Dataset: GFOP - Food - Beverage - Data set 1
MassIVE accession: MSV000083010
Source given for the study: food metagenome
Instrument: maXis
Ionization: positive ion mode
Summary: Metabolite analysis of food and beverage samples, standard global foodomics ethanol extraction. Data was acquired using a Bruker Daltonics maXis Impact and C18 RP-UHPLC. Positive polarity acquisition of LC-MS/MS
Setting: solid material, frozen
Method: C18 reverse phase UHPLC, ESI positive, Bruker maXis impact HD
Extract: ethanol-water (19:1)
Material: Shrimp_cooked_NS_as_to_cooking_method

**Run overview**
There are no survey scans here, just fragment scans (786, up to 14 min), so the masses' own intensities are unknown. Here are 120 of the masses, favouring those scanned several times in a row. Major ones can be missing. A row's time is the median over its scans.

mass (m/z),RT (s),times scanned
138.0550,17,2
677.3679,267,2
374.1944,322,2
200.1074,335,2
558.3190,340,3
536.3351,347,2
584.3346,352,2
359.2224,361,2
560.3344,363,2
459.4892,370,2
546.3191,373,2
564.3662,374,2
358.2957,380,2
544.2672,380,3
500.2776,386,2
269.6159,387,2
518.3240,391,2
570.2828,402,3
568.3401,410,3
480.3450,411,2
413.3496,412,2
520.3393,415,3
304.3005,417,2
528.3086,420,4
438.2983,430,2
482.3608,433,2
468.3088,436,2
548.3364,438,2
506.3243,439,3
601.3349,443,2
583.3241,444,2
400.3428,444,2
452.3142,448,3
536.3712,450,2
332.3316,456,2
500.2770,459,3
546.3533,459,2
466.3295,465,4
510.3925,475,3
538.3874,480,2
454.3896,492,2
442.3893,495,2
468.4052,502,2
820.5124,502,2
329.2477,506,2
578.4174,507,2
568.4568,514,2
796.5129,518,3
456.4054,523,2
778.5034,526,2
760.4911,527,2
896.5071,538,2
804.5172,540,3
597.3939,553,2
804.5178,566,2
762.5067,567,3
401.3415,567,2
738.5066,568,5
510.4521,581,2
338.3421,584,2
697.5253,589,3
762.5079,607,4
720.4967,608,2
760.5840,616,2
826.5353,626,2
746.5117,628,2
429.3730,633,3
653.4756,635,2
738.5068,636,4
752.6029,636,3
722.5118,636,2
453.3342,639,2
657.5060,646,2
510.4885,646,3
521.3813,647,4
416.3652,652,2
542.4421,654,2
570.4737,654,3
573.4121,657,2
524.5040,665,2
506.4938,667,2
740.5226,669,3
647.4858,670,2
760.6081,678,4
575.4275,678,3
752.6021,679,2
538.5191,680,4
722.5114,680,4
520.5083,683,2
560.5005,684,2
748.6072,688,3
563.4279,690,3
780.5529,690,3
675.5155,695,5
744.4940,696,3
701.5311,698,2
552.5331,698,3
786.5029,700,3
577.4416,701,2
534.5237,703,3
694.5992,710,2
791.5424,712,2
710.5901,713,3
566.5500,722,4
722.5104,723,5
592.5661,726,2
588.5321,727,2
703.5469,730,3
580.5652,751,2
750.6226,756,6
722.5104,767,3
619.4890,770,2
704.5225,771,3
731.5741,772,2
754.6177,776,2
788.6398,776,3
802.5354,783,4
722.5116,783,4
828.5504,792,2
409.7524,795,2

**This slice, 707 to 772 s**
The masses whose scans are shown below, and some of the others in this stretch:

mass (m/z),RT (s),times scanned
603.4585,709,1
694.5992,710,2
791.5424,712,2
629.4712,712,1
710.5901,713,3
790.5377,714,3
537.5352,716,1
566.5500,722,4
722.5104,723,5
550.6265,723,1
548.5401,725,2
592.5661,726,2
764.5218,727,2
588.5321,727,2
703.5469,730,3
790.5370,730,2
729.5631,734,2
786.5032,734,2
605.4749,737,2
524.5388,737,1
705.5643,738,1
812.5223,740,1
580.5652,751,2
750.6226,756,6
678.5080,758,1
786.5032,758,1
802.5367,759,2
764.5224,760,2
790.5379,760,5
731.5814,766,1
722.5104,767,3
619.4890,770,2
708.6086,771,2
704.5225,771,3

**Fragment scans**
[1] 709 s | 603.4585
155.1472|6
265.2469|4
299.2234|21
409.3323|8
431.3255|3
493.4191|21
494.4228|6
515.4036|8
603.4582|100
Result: Ion formula C35H64NaO6+; adduct and structure open. This scan alone may not settle the call.

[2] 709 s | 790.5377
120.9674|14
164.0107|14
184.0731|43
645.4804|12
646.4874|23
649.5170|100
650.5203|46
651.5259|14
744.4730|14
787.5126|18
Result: Ion formula C45H77NO8P+; adduct and structure open. (p = 0.99) Class: Glycerophospholipids.

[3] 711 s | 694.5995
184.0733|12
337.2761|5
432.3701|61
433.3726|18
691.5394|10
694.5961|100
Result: Best ion formula, uncertain: C42H80NO6+. This scan alone may not settle the call. (p = 0.70)

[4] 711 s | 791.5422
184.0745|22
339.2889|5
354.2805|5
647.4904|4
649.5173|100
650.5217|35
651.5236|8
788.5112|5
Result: Ion formula C45H77NO8P+; adduct and structure open. What was isolated is the M+1 isotope of that ion.

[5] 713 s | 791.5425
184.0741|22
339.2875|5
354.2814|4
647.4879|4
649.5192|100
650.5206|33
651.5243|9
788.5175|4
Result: Ion formula C45H77NO8P+; adduct and structure open. What was isolated is the M+1 isotope of that ion.

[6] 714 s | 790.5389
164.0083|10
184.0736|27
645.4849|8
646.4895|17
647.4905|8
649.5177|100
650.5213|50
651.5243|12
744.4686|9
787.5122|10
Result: Ion formula C45H77NO8P+; adduct and structure open.

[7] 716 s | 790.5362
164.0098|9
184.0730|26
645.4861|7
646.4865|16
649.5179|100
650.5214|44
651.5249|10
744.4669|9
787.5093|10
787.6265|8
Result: Precursor loses C2H8NO4P to 649.5179. Assigned product ions: 646.4865 C42H64NO4+, 645.4861 C36H70O7P+. Ion formula C45H77NO8P+; adduct and structure open.

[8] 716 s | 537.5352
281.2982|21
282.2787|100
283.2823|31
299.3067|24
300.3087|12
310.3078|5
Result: Best ion formula, uncertain: C34H69N2O2+. This scan alone may not settle the call.

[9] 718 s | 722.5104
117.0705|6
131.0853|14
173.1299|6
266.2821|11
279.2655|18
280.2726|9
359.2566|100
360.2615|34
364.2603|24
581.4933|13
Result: Precursor loses C2H8NO4P to 581.4933. Fragments with one fitting formula: 117.0705 C9H9+. Formula: undetermined. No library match.

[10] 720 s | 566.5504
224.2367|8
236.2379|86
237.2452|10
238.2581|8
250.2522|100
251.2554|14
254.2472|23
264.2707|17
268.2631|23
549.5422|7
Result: Ion formula C36H72NO3+; adduct and structure open. This scan alone may not settle the call.

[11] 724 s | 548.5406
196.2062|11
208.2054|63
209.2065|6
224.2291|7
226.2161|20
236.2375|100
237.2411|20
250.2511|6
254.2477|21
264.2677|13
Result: Tentatively the lipid Cer 36:1;O2 (C36H71NO3, [M+H-H2O]+). This scan alone may not settle the call. (p = 0.70)

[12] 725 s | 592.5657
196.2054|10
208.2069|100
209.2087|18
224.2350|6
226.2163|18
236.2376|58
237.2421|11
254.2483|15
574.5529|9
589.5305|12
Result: Tentatively the lipid Cer 38:2;O2 (C38H73NO3, [M+H]+). This scan alone may not settle the call. (p = 0.61)

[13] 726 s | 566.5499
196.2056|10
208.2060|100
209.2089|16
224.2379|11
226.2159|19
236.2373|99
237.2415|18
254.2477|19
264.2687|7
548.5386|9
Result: Elutes with scan 11, and together they fit one molecule, C36H71NO3, as [M+H-H2O]+ there and [M+H]+ here. So this ion is probably C36H72NO3+.

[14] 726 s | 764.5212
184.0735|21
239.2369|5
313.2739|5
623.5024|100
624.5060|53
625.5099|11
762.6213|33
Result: Precursor loses C2H8NO4P to 623.5024. Ion formula C43H75NO8P+; adduct and structure open.

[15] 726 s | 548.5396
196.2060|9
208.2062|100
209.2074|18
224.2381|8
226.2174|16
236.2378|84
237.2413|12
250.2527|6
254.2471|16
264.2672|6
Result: Fragments: 236.2378 C16H30N+, 208.2062 C14H26N+. Tentatively the lipid Cer 36:1;O2 (C36H71NO3, [M+H-H2O]+). (p = 0.58)

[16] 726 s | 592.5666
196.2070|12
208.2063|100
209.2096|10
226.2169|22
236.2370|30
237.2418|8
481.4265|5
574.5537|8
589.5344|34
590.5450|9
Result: Tentatively the lipid Cer 38:2;O2 (C38H73NO3, [M+H]+). (p = 0.63)

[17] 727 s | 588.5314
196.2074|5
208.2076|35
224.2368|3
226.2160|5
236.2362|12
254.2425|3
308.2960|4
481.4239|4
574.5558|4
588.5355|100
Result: Elutes with scan 11, and the two masses fit one molecule, C36H71NO3, as [M+H-H2O]+ there and [M+Na]+ here. That would make the ion C36H71NNaO3+.

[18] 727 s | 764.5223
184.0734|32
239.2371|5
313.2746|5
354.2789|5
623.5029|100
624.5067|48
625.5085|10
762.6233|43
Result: Precursor loses C2H8NO4P to 623.5029. Assigned product ions: 313.2746 C19H37O3+, 239.2371 C16H31O+. Ion formula C43H75NO8P+; adduct and structure open.

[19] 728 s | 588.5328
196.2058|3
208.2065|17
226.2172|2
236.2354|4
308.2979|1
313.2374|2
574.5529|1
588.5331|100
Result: Elutes with scan 11, and the two masses fit one molecule, C36H71NO3, as [M+H-H2O]+ there and [M+Na]+ here. Going by this scan only: Tentatively the lipid Cer 38:4;O2 (C38H69NO3, [M+H]+). This scan alone may not settle the call. (p = 0.67)

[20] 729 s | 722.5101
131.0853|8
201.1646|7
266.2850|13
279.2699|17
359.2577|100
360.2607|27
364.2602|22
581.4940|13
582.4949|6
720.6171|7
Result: Assigned product ions: 581.4940 C39H65O3+, 359.2577 C23H35O3+, 279.2699 C19H35O+, 266.2850 C18H36N+. Ion formula C41H73NO7P+; adduct and structure open. (p = 1.00) Class: Glycerophospholipids.

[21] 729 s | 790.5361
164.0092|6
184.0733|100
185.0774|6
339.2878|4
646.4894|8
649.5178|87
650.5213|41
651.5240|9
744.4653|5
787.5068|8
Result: Ion formula C45H77NO8P+; adduct and structure open. (p = 1.00) Class: Glycerophospholipids.

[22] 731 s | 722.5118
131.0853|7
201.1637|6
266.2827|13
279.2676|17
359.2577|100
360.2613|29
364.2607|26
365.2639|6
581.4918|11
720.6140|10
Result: Precursor loses C2H8NO4P to 581.4918. Ion formula C41H73NO7P+; adduct and structure open.

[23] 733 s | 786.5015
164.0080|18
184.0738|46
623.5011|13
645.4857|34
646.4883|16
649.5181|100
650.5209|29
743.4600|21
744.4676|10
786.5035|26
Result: Peaks explained: 649.5181 C41H70NaO4+, 164.0080 C2H8NNaO4P+. Best ion formula, uncertain: C43H74NNaO8P+. (p = 0.74) Class: Glycerophospholipids.

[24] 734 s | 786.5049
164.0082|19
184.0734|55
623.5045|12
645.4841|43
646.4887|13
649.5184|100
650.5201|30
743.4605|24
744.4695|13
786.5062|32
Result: Best ion formula, uncertain: C43H74NNaO8P+. (p = 0.74) Class: Glycerophospholipids.

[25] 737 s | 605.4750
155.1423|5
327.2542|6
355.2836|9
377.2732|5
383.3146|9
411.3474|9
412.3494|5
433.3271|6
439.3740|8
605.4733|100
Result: Ion formula C35H66NaO6+; adduct and structure open. This scan alone may not settle the call.

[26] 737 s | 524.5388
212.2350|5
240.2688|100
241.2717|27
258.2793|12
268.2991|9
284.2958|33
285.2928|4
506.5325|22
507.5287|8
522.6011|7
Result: Tentatively N-(4-hydroxynonadecan-3-yl)pentadecanamide, CCCCCCCCCCCCCCCC(O)C(CC)NC(=O)CCCCCCCCCCCCCC or a related isomer (C34H69NO2, [M+H]+). (p = 0.50)

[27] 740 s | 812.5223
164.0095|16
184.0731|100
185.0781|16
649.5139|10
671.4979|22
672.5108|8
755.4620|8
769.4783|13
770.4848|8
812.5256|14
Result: Peaks explained: 769.4783 C43H71NaO8P+, 755.4620 C42H69NaO8P+, 164.0095 C2H8NNaO4P+. Best ion formula, uncertain: C45H76NNaO8P+. (p = 0.83) Class: Glycerophospholipids.

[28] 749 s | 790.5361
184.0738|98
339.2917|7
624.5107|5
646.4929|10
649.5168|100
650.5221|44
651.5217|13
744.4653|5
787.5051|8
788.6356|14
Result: Precursor loses C2H8NO4P to 649.5168. Ion formula C45H77NO8P+; adduct and structure open. (p = 1.00) Class: Glycerophospholipids.

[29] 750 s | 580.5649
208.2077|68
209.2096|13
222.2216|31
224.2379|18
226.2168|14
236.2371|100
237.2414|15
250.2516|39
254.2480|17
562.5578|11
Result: Assigned product ions: 254.2480 C16H32NO+, 236.2371 C16H30N+, 224.2379 C15H30N+, 222.2216 C15H28N+. Likely the lipid Cer 37:1;O2 (C37H73NO3, [M+H]+). (p = 0.73)

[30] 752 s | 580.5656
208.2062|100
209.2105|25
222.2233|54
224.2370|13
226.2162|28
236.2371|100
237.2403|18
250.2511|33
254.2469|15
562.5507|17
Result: Tentatively the lipid Cer 37:1;O2 (C37H73NO3, [M+H]+). This scan alone may not settle the call. (p = 0.66)

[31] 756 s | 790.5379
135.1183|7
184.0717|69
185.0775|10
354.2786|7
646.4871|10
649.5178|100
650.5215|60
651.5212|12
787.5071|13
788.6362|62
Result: Precursor loses C2H8NO4P to 649.5178. Ion formula C45H77NO8P+; adduct and structure open.

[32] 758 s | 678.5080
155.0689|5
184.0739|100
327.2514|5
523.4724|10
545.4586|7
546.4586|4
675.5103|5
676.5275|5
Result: Assigned ions: 545.4586 C35H61O4+, 523.4724 C33H63O4+. Lipid: PC 28:0 (C36H72NO8P, [M+H]+).

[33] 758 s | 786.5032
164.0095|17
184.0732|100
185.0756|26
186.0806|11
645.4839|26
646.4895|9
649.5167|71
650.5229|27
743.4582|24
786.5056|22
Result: Precursor loses C2H8NO4P to 645.4839. Best ion formula, uncertain: C43H74NNaO8P+. (p = 0.52)

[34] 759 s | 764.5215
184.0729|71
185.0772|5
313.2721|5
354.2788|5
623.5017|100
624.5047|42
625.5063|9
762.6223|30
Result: Precursor loses C2H8NO4P to 623.5017. Ion formula C43H75NO8P+; adduct and structure open.

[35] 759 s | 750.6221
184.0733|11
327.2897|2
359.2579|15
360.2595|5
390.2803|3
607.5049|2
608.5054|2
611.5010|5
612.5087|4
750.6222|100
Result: Formula: undetermined. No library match.

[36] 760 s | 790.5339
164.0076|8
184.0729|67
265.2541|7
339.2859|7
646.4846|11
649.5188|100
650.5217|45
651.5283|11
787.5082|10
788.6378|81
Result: Best ion formula, uncertain: C43H78NNaO8P+. This spectrum alone may not be enough to confirm it. (p = 0.62)

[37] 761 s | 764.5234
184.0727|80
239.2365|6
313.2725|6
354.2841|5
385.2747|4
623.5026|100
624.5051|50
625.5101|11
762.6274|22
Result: Ion formula C43H75NO8P+; adduct and structure open.

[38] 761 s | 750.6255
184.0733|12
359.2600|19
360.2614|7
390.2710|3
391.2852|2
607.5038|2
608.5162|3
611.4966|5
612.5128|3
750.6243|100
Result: Formula: undetermined. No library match.

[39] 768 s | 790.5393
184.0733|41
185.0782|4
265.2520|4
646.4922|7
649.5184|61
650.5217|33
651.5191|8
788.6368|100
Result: Ion formula C45H77NO8P+; adduct and structure open.

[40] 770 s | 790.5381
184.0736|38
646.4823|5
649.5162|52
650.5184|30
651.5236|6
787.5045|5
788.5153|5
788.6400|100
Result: Ion formula C45H77NO8P+; adduct and structure open.

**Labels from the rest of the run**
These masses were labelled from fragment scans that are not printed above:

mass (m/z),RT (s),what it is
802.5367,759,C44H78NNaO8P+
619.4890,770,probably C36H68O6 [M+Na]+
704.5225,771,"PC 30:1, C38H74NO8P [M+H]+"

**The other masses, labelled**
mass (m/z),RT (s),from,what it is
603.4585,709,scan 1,probably C35H64NaO6+
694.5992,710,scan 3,tentatively C42H80NO6+
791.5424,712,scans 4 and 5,perhaps an isotope peak of C45H77NO8P+
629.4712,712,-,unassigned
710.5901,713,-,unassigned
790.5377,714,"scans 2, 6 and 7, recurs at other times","C45H77NO8P+ (perhaps background, or a peak's tail)"
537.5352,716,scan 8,tentatively C34H69N2O2+
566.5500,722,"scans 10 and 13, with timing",probably [M+H]+ of the molecule that gives 548.5401 (tentatively Cer 36:1;O2)
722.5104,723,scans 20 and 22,C41H73NO7P+
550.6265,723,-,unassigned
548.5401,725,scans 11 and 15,"tentatively Cer 36:1;O2, C36H71NO3 [M+H-H2O]+"
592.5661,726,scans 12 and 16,"tentatively Cer 38:2;O2, C38H73NO3 [M+H]+"
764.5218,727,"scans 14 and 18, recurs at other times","probably C43H75NO8P+ (perhaps background, or a peak's tail)"
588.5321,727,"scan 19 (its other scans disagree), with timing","tentatively Cer 38:4;O2, C38H69NO3 [M+H]+, though it may just be [M+Na]+ of the molecule that gives 548.5401 (tentatively Cer 36:1;O2)"
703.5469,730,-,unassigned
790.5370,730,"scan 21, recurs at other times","C45H77NO8P+ (perhaps background, or a peak's tail)"
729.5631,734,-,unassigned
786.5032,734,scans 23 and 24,tentatively C43H74NNaO8P+
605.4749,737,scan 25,probably C35H66NaO6+
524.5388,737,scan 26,"tentatively N-(4-hydroxynonadecan-3-yl)pentadecanamide or an isomer, C34H69NO2 [M+H]+"
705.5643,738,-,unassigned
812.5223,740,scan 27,tentatively C45H76NNaO8P+
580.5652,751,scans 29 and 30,"likely Cer 37:1;O2, C37H73NO3 [M+H]+"
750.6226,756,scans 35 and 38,unassigned
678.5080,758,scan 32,"PC 28:0, C36H72NO8P [M+H]+"
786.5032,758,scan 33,tentatively C43H74NNaO8P+
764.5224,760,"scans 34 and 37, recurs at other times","probably C43H75NO8P+ (perhaps background, or a peak's tail)"
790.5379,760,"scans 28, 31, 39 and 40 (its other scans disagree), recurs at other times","C45H77NO8P+ (perhaps background, or a peak's tail)"
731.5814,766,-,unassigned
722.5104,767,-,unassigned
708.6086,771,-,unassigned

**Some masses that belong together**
- At 725 s, 2 masses probably come from one molecule, tentatively Cer 36:1;O2 (C36H71NO3): 548.5401 [M+H-H2O]+ and 566.5500 [M+H]+.